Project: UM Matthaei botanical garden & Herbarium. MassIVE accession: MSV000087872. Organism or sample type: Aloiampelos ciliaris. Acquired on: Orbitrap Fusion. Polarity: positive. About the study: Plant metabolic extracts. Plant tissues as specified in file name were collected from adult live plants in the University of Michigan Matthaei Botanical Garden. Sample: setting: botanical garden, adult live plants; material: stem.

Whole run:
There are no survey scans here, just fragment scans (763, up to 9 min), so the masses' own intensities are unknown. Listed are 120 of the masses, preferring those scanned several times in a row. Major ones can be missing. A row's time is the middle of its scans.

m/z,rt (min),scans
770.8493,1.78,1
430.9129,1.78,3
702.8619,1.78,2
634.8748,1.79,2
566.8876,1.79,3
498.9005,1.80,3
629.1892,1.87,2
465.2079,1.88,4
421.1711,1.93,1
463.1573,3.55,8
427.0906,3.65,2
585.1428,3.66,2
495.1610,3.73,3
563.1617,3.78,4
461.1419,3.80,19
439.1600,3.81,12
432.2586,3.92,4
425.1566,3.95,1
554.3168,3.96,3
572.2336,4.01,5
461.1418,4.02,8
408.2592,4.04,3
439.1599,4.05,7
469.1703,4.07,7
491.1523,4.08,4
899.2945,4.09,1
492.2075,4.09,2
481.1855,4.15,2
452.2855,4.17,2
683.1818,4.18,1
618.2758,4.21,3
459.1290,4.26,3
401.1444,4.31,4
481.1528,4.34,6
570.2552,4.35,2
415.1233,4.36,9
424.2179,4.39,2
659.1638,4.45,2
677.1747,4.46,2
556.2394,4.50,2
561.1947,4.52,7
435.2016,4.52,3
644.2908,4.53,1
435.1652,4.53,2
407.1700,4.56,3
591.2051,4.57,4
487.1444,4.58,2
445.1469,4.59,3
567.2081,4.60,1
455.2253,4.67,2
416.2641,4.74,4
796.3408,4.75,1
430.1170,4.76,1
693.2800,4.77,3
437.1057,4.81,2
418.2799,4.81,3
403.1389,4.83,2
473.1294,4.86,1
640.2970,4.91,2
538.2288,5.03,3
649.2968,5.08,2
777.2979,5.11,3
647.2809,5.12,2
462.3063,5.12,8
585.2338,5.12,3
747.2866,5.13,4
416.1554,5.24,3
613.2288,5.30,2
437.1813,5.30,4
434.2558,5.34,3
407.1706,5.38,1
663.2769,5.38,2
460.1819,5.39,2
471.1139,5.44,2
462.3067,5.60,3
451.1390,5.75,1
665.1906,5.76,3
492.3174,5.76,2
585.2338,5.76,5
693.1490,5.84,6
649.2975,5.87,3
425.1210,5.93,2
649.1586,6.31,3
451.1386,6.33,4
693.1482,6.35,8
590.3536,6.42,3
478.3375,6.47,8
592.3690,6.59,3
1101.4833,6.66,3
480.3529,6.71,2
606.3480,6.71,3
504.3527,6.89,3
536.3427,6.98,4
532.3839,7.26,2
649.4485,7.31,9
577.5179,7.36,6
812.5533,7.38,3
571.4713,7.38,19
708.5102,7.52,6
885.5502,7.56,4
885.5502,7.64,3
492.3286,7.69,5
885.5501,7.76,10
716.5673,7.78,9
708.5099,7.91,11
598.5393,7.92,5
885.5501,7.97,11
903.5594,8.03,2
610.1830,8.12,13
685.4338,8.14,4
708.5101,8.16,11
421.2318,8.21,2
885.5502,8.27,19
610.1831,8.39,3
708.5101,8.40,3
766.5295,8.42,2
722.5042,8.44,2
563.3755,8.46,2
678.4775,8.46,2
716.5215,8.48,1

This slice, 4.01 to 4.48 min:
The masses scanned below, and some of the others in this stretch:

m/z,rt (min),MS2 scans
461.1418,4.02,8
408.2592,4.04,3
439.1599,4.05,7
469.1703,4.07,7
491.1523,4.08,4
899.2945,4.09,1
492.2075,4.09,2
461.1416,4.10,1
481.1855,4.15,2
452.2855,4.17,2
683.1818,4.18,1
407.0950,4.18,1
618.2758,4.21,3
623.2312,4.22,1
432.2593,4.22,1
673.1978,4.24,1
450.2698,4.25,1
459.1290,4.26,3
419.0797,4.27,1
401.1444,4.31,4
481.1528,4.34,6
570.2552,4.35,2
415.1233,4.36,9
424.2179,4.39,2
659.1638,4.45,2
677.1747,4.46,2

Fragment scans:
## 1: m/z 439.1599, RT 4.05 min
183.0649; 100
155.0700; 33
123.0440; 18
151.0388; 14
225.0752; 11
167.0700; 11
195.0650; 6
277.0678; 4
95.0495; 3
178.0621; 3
C21H27O10+; most likely C21H26O10 as [M+H]+. No structure assigned. (p = 0.98).
Chance of each structure for C21H26O10 [M+H]+:
- COc1cc(C(O)C(CO)Oc2c(OC)cc(C(=O)CO)cc2OC)cc(OC)c1O (in silico) (0.19)
- not listed (0.81)
Peak assignments:
- m/z 225.0752 C11H13O5+
- m/z 195.0650 C10H11O4+
- m/z 183.0649 C9H11O4+
- m/z 167.0700 C9H11O3+
- m/z 155.0700 C8H11O3+
- m/z 151.0388 C8H7O3+
- m/z 123.0440 C7H7O2+

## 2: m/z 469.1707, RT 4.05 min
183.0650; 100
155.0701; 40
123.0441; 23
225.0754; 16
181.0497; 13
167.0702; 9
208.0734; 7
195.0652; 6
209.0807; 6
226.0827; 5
The ion is C22H29O11+. (p = 0.98).
Peak assignments:
- m/z 225.0754 C11H13O5+
- m/z 209.0807 C11H13O4+
- m/z 195.0652 C10H11O4+
- m/z 183.0650 C9H11O4+
- m/z 181.0497 C9H9O4+
- m/z 167.0702 C9H11O3+
- m/z 155.0701 C8H11O3+
- m/z 123.0441 C7H7O2+

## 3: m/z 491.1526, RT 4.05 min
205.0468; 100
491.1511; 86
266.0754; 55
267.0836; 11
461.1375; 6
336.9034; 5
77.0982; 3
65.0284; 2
C22H28NaO11+; most likely C22H28O11 as [M+Na]+. No structure assigned. (p = 0.98).
Chance of each structure for C22H28O11 [M+Na]+:
- COc1cc(C(=O)C(CO)Oc2c(OC)cc(C(O)C(O)CO)cc2OC)cc(OC)c1O (in silico) (0.19)
- not listed (0.81)
Peak assignments:
- m/z 491.1511 C22H28NaO11+ (precursor)
- m/z 267.0836 C11H16NaO6+
- m/z 266.0754 C11H15NaO6+•
- m/z 205.0468 C9H10NaO4+

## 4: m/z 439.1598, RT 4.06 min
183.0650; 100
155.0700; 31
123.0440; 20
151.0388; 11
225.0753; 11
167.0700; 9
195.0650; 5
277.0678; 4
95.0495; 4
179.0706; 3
C21H27O10+; most likely C21H26O10 as [M+H]+. No structure assigned. (p = 0.98).
Chance of each structure for C21H26O10 [M+H]+:
- COc1cc(C(O)C(CO)Oc2c(OC)cc(C(=O)CO)cc2OC)cc(OC)c1O (in silico) (0.19)
- not listed (0.81)
Peak assignments:
- m/z 225.0753 C11H13O5+
- m/z 195.0650 C10H11O4+
- m/z 183.0650 C9H11O4+
- m/z 167.0700 C9H11O3+
- m/z 155.0700 C8H11O3+
- m/z 151.0388 C8H7O3+
- m/z 123.0440 C7H7O2+

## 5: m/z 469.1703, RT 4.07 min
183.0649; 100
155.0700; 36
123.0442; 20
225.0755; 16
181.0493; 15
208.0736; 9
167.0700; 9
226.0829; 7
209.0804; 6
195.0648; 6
Appears at about the same time as scan 3, and the two masses fit one molecule, C22H28O11, as [M+Na]+ there and [M+H]+ here. The ion is then C22H29O11+.
Peak assignments:
- m/z 225.0755 C11H13O5+
- m/z 209.0804 C11H13O4+
- m/z 195.0648 C10H11O4+
- m/z 183.0649 C9H11O4+
- m/z 181.0493 C9H9O4+
- m/z 167.0700 C9H11O3+
- m/z 155.0700 C8H11O3+
- m/z 123.0442 C7H7O2+

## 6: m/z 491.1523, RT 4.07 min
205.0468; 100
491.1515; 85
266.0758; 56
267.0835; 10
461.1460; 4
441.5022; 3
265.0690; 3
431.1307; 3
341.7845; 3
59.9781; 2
C22H28NaO11+; most likely C22H28O11 as [M+Na]+. No structure assigned. (p = 0.98).
Chance of each structure for C22H28O11 [M+Na]+:
- COc1cc(C(=O)C(CO)Oc2c(OC)cc(C(O)C(O)CO)cc2OC)cc(OC)c1O (in silico) (0.19)
- not listed (0.81)
Peak assignments:
- m/z 491.1515 C22H28NaO11+ (precursor)
- m/z 267.0835 C11H16NaO6+
- m/z 266.0758 C11H15NaO6+•
- m/z 205.0468 C9H10NaO4+

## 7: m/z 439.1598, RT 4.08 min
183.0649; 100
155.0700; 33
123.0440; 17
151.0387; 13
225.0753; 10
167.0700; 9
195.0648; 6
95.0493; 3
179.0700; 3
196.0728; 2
C21H27O10+; most likely C21H26O10 as [M+H]+. No structure assigned. (p = 0.98).
Chance of each structure for C21H26O10 [M+H]+:
- COc1cc(C(O)C(CO)Oc2c(OC)cc(C(=O)CO)cc2OC)cc(OC)c1O (in silico) (0.19)
- not listed (0.81)
Peak assignments:
- m/z 225.0753 C11H13O5+
- m/z 195.0648 C10H11O4+
- m/z 183.0649 C9H11O4+
- m/z 167.0700 C9H11O3+
- m/z 155.0700 C8H11O3+
- m/z 151.0387 C8H7O3+
- m/z 123.0440 C7H7O2+

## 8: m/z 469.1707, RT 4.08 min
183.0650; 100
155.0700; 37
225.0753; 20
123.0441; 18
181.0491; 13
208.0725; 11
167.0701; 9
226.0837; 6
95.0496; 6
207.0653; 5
Elutes with scan 3, and together they fit one molecule, C22H28O11, as [M+Na]+ there and [M+H]+ here. The ion is then C22H29O11+.
Peak assignments:
- m/z 225.0753 C11H13O5+
- m/z 208.0725 C11H12O4+•
- m/z 207.0653 C11H11O4+
- m/z 183.0650 C9H11O4+
- m/z 181.0491 C9H9O4+
- m/z 167.0701 C9H11O3+
- m/z 155.0700 C8H11O3+
- m/z 123.0441 C7H7O2+
- m/z 95.0496 C6H7O+

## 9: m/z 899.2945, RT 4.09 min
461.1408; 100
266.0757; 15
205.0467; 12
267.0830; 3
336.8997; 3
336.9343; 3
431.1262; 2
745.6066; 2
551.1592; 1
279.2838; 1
Appears at about the same time as scan 1, and together they fit one molecule, C21H26O10, as [M+H]+ there and [2M+Na]+ here. The ion is then C42H52NaO20+.
Peak assignments:
- m/z 266.0757 C11H15NaO6+•
- m/z 205.0467 C9H10NaO4+

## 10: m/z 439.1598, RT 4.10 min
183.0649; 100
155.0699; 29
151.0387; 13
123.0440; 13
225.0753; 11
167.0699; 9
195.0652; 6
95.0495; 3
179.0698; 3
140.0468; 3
C21H27O10+; most likely C21H26O10 as [M+H]+. No structure assigned. (p = 0.98).
Chance of each structure for C21H26O10 [M+H]+:
- COc1cc(C(O)C(CO)Oc2c(OC)cc(C(=O)CO)cc2OC)cc(OC)c1O (in silico) (0.19)
- not listed (0.81)
Peak assignments:
- m/z 225.0753 C11H13O5+
- m/z 195.0652 C10H11O4+
- m/z 183.0649 C9H11O4+
- m/z 167.0699 C9H11O3+
- m/z 155.0699 C8H11O3+
- m/z 151.0387 C8H7O3+
- m/z 123.0440 C7H7O2+

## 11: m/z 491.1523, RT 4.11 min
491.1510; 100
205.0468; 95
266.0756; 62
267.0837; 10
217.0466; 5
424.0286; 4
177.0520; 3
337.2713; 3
C22H28NaO11+; most likely C22H28O11 as [M+Na]+. No structure assigned. (p = 0.98).
Chance of each structure for C22H28O11 [M+Na]+:
- COc1cc(C(=O)C(CO)Oc2c(OC)cc(C(O)C(O)CO)cc2OC)cc(OC)c1O (in silico) (0.19)
- not listed (0.81)
Peak assignments:
- m/z 491.1510 C22H28NaO11+ (precursor)
- m/z 267.0837 C11H16NaO6+
- m/z 266.0756 C11H15NaO6+•
- m/z 217.0466 C10H10NaO4+
- m/z 205.0468 C9H10NaO4+

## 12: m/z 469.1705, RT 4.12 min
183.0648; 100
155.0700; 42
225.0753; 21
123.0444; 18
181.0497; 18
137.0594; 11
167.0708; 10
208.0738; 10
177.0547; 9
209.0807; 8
Comes out with scan 3, and together they fit one molecule, C22H28O11, as [M+Na]+ there and [M+H]+ here. The ion is then C22H29O11+.
Peak assignments:
- m/z 225.0753 C11H13O5+
- m/z 209.0807 C11H13O4+
- m/z 208.0738 C11H12O4+•
- m/z 183.0648 C9H11O4+
- m/z 181.0497 C9H9O4+
- m/z 177.0547 C10H9O3+
- m/z 167.0708 C9H11O3+
- m/z 155.0700 C8H11O3+
- m/z 137.0594 C8H9O2+
- m/z 123.0444 C7H7O2+

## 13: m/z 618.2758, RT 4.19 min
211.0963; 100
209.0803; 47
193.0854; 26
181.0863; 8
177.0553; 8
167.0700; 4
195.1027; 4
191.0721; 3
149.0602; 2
C28H44NO14+; most likely C28H40O14 as [M+NH4]+. No structure assigned. (p = 1.00). Class: Lignan glycosides.
Chance of each structure for C28H40O14 [M+NH4]+:
- COc1cc(C(OC2OC(CO)C(O)C(O)C2O)C(CO)Oc2c(OC)cc(CCCO)cc2OC)cc(OC)c1O (in silico) (0.06)
- COc1cc(CCCO)cc(OC)c1OC(CO)C(O)c1cc(OC)c(OC2OC(CO)C(O)C(O)C2O)c(OC)c1 (in silico) (0.04)
- COc1cc(C(O)C(COC2OC(CO)C(O)C(O)C2O)Oc2c(OC)cc(CCCO)cc2OC)cc(OC)c1O (in silico) (0.03)
- not listed (0.87)
Peak assignments:
- m/z 211.0963 C11H15O4+
- m/z 209.0803 C11H13O4+
- m/z 193.0854 C11H13O3+
- m/z 181.0863 C10H13O3+
- m/z 177.0553 C10H9O3+
- m/z 167.0700 C9H11O3+

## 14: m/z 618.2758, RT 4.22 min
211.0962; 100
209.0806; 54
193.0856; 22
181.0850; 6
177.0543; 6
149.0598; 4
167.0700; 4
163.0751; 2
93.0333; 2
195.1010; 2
C28H44NO14+; most likely C28H40O14 as [M+NH4]+. No structure assigned. (p = 1.00). Class: Lignan glycosides.
Chance of each structure for C28H40O14 [M+NH4]+:
- COc1cc(C(OC2OC(CO)C(O)C(O)C2O)C(CO)Oc2c(OC)cc(CCCO)cc2OC)cc(OC)c1O (in silico) (0.06)
- COc1cc(CCCO)cc(OC)c1OC(CO)C(O)c1cc(OC)c(OC2OC(CO)C(O)C(O)C2O)c(OC)c1 (in silico) (0.04)
- COc1cc(C(O)C(COC2OC(CO)C(O)C(O)C2O)Oc2c(OC)cc(CCCO)cc2OC)cc(OC)c1O (in silico) (0.03)
- not listed (0.87)
Peak assignments:
- m/z 211.0962 C11H15O4+
- m/z 209.0806 C11H13O4+
- m/z 193.0856 C11H13O3+
- m/z 177.0543 C10H9O3+
- m/z 149.0598 C9H9O2+

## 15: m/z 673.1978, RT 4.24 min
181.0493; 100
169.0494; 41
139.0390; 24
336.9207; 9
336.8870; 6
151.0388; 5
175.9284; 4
Best ion formula, uncertain: C29H37O18+. (p = 0.60).
Peak assignments:
- m/z 181.0493 C9H9O4+
- m/z 169.0494 C8H9O4+
- m/z 151.0388 C8H7O3+
- m/z 139.0390 C7H7O3+

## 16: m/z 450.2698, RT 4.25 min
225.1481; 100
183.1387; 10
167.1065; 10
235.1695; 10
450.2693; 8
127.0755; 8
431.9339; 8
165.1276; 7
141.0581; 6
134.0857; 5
C21H40NO9+; most likely C21H36O9 as [M+NH4]+. No structure assigned. This scan alone may not settle the call. (p = 0.85).
Peak assignments:
- m/z 450.2693 C21H40NO9+ (precursor)
- m/z 235.1695 C15H23O2+
- m/z 225.1481 C13H21O3+
- m/z 183.1387 C11H19O2+
- m/z 167.1065 C10H15O2+
- m/z 165.1276 C11H17O+
- m/z 127.0755 C7H11O2+

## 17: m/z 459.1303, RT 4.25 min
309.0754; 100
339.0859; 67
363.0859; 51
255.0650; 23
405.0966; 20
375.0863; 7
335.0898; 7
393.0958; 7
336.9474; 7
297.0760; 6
The ion is C23H23O10+. Possibly formed in the source. (p = 1.00).
Peak assignments:
- m/z 405.0966 C23H17O7+ (3 H2O lost)
- m/z 393.0958 C22H17O7+
- m/z 375.0863 C22H15O6+
- m/z 363.0859 C21H15O6+
- m/z 339.0859 C19H15O6+ (C4H8O4 lost)
- m/z 309.0754 C18H13O5+ (C5H10O5 lost)
- m/z 297.0760 C17H13O5+ (C6H10O5 lost)
- m/z 255.0650 C15H11O4+

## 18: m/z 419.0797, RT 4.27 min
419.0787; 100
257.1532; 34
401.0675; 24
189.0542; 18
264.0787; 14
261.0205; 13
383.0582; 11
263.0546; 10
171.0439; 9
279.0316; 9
Best ion formula, uncertain: C20H19O8S+. (p = 0.50).
Peak assignments:
- m/z 419.0787 C20H19O8S+ (precursor)
- m/z 401.0675 C20H17O7S+ (H2O lost)
- m/z 383.0582 C20H15O6S+ (2 H2O lost)
- m/z 279.0316 C13H11O5S+ (C7H8O3 lost)
- m/z 264.0787 C17H12O3+•
- m/z 263.0546 C13H11O6+ (C7H8O2S lost)
- m/z 189.0542 C11H9O3+
- m/z 171.0439 C11H7O2+

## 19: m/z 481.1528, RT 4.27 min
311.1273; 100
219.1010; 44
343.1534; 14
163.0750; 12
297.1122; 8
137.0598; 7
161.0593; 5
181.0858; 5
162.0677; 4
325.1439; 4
Candidate ion formulas, none certain: C23H29O9S+, score 0.66; C25H26N2O6P+, score 0.18. Top candidate: [M+H]+ of C23H28O9S. Under C23H29O9S+: fragment formulas: 343.1534 C20H23O5+, 311.1273 C19H19O4+, 297.1122 C18H17O4+, 219.1010 C13H15O3+, 181.0858 C10H13O3+, 163.0750 C10H11O2+, 161.0593 C10H9O2+, 137.0598 C8H9O2+. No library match.

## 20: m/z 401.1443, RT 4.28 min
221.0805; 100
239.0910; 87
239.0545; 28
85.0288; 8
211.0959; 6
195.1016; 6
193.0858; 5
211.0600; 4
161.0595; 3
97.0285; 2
The ion is C18H25O10+. (p = 1.00).
Peak assignments:
- m/z 239.0910 C12H15O5+ (C6H10O5 lost)
- m/z 239.0545 C11H11O6+ (C7H14O4 lost)
- m/z 221.0805 C12H13O4+ (C6H12O6 lost)
- m/z 211.0959 C11H15O4+ (C7H10O6 lost)
- m/z 195.1016 C11H15O3+
- m/z 193.0858 C11H13O3+
- m/z 85.0288 C4H5O2+

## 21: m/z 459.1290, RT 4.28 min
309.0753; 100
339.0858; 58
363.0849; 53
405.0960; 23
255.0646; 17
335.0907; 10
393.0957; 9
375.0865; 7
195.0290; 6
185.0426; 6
C23H23O10+; most likely C23H22O10 as [M+H]+. No structure assigned. (p = 0.91).
Peak assignments:
- m/z 405.0960 C23H17O7+ (3 H2O lost)
- m/z 393.0957 C22H17O7+
- m/z 375.0865 C22H15O6+
- m/z 363.0849 C21H15O6+
- m/z 339.0858 C19H15O6+ (C4H8O4 lost)
- m/z 335.0907 C20H15O5+ (C3H8O5 lost)
- m/z 309.0753 C18H13O5+ (C5H10O5 lost)
- m/z 255.0646 C15H11O4+
- m/z 195.0290 C9H7O5+

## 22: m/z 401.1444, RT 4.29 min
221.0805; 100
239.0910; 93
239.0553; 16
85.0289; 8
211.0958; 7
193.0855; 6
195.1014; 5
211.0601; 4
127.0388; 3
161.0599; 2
The ion is C18H25O10+. (p = 1.00).
Peak assignments:
- m/z 239.0910 C12H15O5+ (C6H10O5 lost)
- m/z 239.0553 C11H11O6+ (C7H14O4 lost)
- m/z 221.0805 C12H13O4+ (C6H12O6 lost)
- m/z 211.0958 C11H15O4+ (C7H10O6 lost)
- m/z 211.0601 C10H11O5+ (C8H14O5 lost)
- m/z 195.1014 C11H15O3+
- m/z 193.0855 C11H13O3+
- m/z 85.0289 C4H5O2+

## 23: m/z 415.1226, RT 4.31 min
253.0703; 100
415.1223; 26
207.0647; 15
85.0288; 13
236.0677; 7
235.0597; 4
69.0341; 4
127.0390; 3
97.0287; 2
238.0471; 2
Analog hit: Prim-O-glucosylcimifugin | COc1c2c(cc3oc(COC4OC(CO)C(O)C(O)C4O)cc(=O)c13)OC(C(C)(C)O)C2 | [M+H]+ | delta -54.0470 | -C4H6. (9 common, 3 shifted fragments) Formula C18H22O11, [M+H]+. Treat the relationship as a lead only.
Peak assignments:
- m/z 415.1223 C18H23O11+ (precursor)
- m/z 253.0703 C12H13O6+ (C6H10O5 lost)
- m/z 235.0597 C12H11O5+ (C6H12O6 lost)
- m/z 207.0647 C11H11O4+
- m/z 127.0390 C6H7O3+
- m/z 97.0287 C5H5O2+
- m/z 85.0288 C4H5O2+
- m/z 69.0341 C4H5O+

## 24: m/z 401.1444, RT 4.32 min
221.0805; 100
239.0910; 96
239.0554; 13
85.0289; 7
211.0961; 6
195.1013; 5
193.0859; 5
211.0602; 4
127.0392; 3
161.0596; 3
The ion is C18H25O10+. (p = 1.00).
Peak assignments:
- m/z 239.0910 C12H15O5+ (C6H10O5 lost)
- m/z 239.0554 C11H11O6+ (C7H14O4 lost)
- m/z 221.0805 C12H13O4+ (C6H12O6 lost)
- m/z 211.0961 C11H15O4+ (C7H10O6 lost)
- m/z 195.1013 C11H15O3+
- m/z 193.0859 C11H13O3+
- m/z 85.0289 C4H5O2+

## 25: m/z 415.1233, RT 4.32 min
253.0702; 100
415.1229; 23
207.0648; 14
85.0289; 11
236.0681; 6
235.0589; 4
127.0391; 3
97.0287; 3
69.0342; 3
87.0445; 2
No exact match. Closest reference: Prim-O-glucosylcimifugin, COc1c2c(cc3oc(COC4OC(CO)C(O)C(O)C4O)cc(=O)c13)OC(C(C)(C)O)C2 ([M+H]+ 469.1704), shifted by -54.0470 (-C4H6). (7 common, 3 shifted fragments) That gives C18H22O11 ([M+H]+). The formula is firmer than the structure.
Peak assignments:
- m/z 415.1229 C18H23O11+ (precursor)
- m/z 253.0702 C12H13O6+ (C6H10O5 lost)
- m/z 207.0648 C11H11O4+
- m/z 127.0391 C6H7O3+
- m/z 97.0287 C5H5O2+
- m/z 87.0445 C4H7O2+
- m/z 85.0289 C4H5O2+
- m/z 69.0342 C4H5O+

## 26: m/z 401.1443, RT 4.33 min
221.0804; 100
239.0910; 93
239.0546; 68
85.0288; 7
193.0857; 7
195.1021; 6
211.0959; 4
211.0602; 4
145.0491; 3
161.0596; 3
Level 3: related to the [M+H]+ ion of 3-[3-Hydroxy-4-[3,4,5-trihydroxy-6-(hydroxymethyl)oxan-2-yl]oxyphenyl]prop-2-enoic acid, O=C(O)C=Cc1ccc(OC2OC(CO)C(O)C(O)C2O)c(O)c1, with +C3H6O (+58.0419 Da). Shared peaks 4, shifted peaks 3. Likely C18H24O10, observed as [M+H]+. The link is tentative.
Peak assignments:
- m/z 239.0910 C12H15O5+ (C6H10O5 lost)
- m/z 221.0804 C12H13O4+ (C6H12O6 lost)
- m/z 145.0491 C6H9O4+
- m/z 85.0288 C4H5O2+

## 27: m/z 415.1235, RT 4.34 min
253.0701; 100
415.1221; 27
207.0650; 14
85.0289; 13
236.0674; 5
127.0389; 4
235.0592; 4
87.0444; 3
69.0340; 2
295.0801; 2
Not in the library, but it fragments like Prim-O-glucosylcimifugin (COc1c2c(cc3oc(COC4OC(CO)C(O)C(O)C4O)cc(=O)c13)OC(C(C)(C)O)C2) offset by -54.0470 = -C4H6. (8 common, 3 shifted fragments) Likely C18H22O11, observed as [M+H]+. Treat the relationship as a lead only.
Peak assignments:
- m/z 415.1221 C18H23O11+ (precursor)
- m/z 253.0701 C12H13O6+ (C6H10O5 lost)
- m/z 235.0592 C12H11O5+ (C6H12O6 lost)
- m/z 207.0650 C11H11O4+
- m/z 127.0389 C6H7O3+
- m/z 87.0444 C4H7O2+
- m/z 85.0289 C4H5O2+
- m/z 69.0340 C4H5O+

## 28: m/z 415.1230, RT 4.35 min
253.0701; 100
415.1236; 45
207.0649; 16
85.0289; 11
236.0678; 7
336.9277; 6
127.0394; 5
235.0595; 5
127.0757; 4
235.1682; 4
C18H23O11+; most likely C18H22O11 as [M+H]+. No structure assigned. (p = 0.96).
Chance of each structure for C18H22O11 [M+H]+:
- COc1cc(O)c2c(=O)oc(COC3OC(CO)C(O)C(O)C3O)cc2c1OC (in silico) (0.07)
- COc1cc2oc(COC3OC(CO)C(O)C(O)C3O)cc(=O)c2c(O)c1OC (in silico) (0.06)
- not listed (0.87)
Peak assignments:
- m/z 415.1236 C18H23O11+ (precursor)
- m/z 253.0701 C12H13O6+ (C6H10O5 lost)
- m/z 235.0595 C12H11O5+ (C6H12O6 lost)
- m/z 207.0649 C11H11O4+
- m/z 127.0757 C7H11O2+
- m/z 127.0394 C6H7O3+
- m/z 85.0289 C4H5O2+

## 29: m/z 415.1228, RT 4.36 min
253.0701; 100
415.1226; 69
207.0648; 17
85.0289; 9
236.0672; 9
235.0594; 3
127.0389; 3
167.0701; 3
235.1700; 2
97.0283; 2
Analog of Prim-O-glucosylcimifugin (COc1c2c(cc3oc(COC4OC(CO)C(O)C(O)C4O)cc(=O)c13)OC(C(C)(C)O)C2); mass difference -54.0470, -C4H6. (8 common, 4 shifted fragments) So [M+H]+ of C18H22O11. The formula is firmer than the structure.
Peak assignments:
- m/z 415.1226 C18H23O11+ (precursor)
- m/z 253.0701 C12H13O6+ (C6H10O5 lost)
- m/z 235.0594 C12H11O5+ (C6H12O6 lost)
- m/z 207.0648 C11H11O4+
- m/z 127.0389 C6H7O3+
- m/z 97.0283 C5H5O2+
- m/z 85.0289 C4H5O2+

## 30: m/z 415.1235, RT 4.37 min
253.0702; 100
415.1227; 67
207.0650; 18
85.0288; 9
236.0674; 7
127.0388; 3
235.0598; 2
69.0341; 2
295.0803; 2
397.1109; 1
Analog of Prim-O-glucosylcimifugin (COc1c2c(cc3oc(COC4OC(CO)C(O)C(O)C4O)cc(=O)c13)OC(C(C)(C)O)C2); mass difference -54.0470, -C4H6. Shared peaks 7, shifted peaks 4. Likely C18H22O11, observed as [M+H]+. The scaffold is a hypothesis.
Peak assignments:
- m/z 415.1227 C18H23O11+ (precursor)
- m/z 253.0702 C12H13O6+ (C6H10O5 lost)
- m/z 235.0598 C12H11O5+ (C6H12O6 lost)
- m/z 207.0650 C11H11O4+
- m/z 127.0388 C6H7O3+
- m/z 85.0288 C4H5O2+
- m/z 69.0341 C4H5O+

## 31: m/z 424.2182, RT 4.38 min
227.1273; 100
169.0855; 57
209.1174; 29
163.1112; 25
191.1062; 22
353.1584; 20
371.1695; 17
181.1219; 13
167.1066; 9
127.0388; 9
C18H34NO10+; most likely C18H30O10 as [M+NH4]+. No structure assigned. (p = 0.95).
Peak assignments:
- m/z 371.1695 C18H27O8+ (2 H2O + NH3 lost)
- m/z 353.1584 C18H25O7+
- m/z 227.1273 C12H19O4+ (C6H15NO6 lost)
- m/z 209.1174 C12H17O3+
- m/z 191.1062 C12H15O2+
- m/z 181.1219 C11H17O2+
- m/z 169.0855 C9H13O3+
- m/z 167.1066 C10H15O2+
- m/z 163.1112 C11H15O+
- m/z 127.0388 C6H7O3+

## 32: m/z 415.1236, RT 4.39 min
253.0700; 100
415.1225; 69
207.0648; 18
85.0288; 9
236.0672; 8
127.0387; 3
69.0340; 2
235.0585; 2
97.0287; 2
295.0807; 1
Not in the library, but it fragments like Prim-O-glucosylcimifugin (COc1c2c(cc3oc(COC4OC(CO)C(O)C(O)C4O)cc(=O)c13)OC(C(C)(C)O)C2) offset by -54.0470 = -C4H6. (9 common, 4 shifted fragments) Formula C18H22O11, [M+H]+. Treat the relationship as a lead only.
Peak assignments:
- m/z 415.1225 C18H23O11+ (precursor)
- m/z 253.0700 C12H13O6+ (C6H10O5 lost)
- m/z 207.0648 C11H11O4+
- m/z 127.0387 C6H7O3+
- m/z 97.0287 C5H5O2+
- m/z 85.0288 C4H5O2+
- m/z 69.0340 C4H5O+

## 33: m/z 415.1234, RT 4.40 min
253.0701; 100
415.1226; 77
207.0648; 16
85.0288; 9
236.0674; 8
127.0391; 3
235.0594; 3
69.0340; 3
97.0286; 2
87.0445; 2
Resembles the [M+H]+ spectrum of Prim-O-glucosylcimifugin (COc1c2c(cc3oc(COC4OC(CO)C(O)C(O)C4O)cc(=O)c13)OC(C(C)(C)O)C2, m/z 469.1704); the precursor differs by -C4H6. (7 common, 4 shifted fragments) That gives C18H22O11 ([M+H]+). The link is tentative.
Peak assignments:
- m/z 415.1226 C18H23O11+ (precursor)
- m/z 253.0701 C12H13O6+ (C6H10O5 lost)
- m/z 235.0594 C12H11O5+ (C6H12O6 lost)
- m/z 207.0648 C11H11O4+
- m/z 127.0391 C6H7O3+
- m/z 97.0286 C5H5O2+
- m/z 87.0445 C4H7O2+
- m/z 85.0288 C4H5O2+
- m/z 69.0340 C4H5O+

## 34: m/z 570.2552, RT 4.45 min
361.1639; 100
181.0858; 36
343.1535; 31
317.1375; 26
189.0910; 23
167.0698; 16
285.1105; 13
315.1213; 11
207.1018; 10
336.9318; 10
Tentatively COc1cc(C2Oc3c(OC)cc(CCCO)cc3C2COC2OC(CO)C(O)C(O)C2O)cc(OC)c1O or a related isomer (C27H36O12, [M+NH4]+). (p = 0.52). Class: 2-arylbenzofuran flavonoids.
Peak assignments:
- m/z 361.1639 C20H25O6+
- m/z 343.1535 C20H23O5+
- m/z 317.1375 C18H21O5+
- m/z 207.1018 C12H15O3+
- m/z 189.0910 C12H13O2+
- m/z 181.0858 C10H13O3+
- m/z 167.0698 C9H11O3+

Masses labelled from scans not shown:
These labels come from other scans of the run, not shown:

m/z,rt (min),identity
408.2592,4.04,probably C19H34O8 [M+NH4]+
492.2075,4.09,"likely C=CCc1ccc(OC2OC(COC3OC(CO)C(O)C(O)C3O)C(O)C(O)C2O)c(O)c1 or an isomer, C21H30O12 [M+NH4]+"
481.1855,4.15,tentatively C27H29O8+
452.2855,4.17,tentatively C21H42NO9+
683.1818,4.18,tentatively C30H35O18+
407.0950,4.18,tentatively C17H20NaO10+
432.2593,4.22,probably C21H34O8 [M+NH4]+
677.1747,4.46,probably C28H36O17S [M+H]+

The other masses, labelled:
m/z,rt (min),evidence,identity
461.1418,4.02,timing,probably [M+Na]+ of the molecule that gives 439.1599 (C21H26O10)
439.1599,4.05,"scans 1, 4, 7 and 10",probably C21H26O10 [M+H]+
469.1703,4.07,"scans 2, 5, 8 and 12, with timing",probably [M+H]+ of the molecule that gives 491.1523 (C22H28O11)
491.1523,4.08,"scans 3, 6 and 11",probably C22H28O11 [M+Na]+
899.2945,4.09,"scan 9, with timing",probably [2M+Na]+ of the molecule that gives 439.1599 (C21H26O10)
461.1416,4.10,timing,probably [M+Na]+ of the molecule that gives 439.1599 (C21H26O10)
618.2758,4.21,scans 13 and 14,probably C28H40O14 [M+NH4]+
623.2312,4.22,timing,probably [M+Na]+ of the molecule that gives 618.2758 (C28H40O14)
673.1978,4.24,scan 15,tentatively C29H37O18+
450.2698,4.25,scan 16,probably C21H36O9 [M+NH4]+
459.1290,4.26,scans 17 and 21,probably C23H22O10 [M+H]+
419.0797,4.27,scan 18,tentatively C20H19O8S+
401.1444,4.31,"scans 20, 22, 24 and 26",probably C18H24O10 [M+H]+
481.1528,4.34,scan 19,unknown
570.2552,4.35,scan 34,"tentatively COc1cc(C2Oc3c(OC)cc(CCCO)cc3C2COC2OC(CO)C(O)C(O)C2O)cc(OC)c1O or an isomer, C27H36O12 [M+NH4]+"
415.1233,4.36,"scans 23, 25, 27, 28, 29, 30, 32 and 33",probably C18H22O11 [M+H]+
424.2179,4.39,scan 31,probably C18H30O10 [M+NH4]+
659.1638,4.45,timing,probably [M+H-H2O]+ of the molecule that gives 677.1747 (C28H36O17S)

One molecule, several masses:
- At 4.05 min, 4 masses probably come from one molecule, C21H26O10: 439.1599 [M+H]+, 461.1416 [M+Na]+, 461.1418 [M+Na]+ and 899.2945 [2M+Na]+.
- At 4.08 min, 2 masses probably come from one molecule, C22H28O11: 491.1523 [M+Na]+ and 469.1703 [M+H]+.
- At 4.21 min, 2 masses probably come from one molecule, C28H40O14: 618.2758 [M+NH4]+ and 623.2312 [M+Na]+.
- At 4.46 min, 2 masses probably come from one molecule, C28H36O17S: 677.1747 [M+H]+ and 659.1638 [M+H-H2O]+.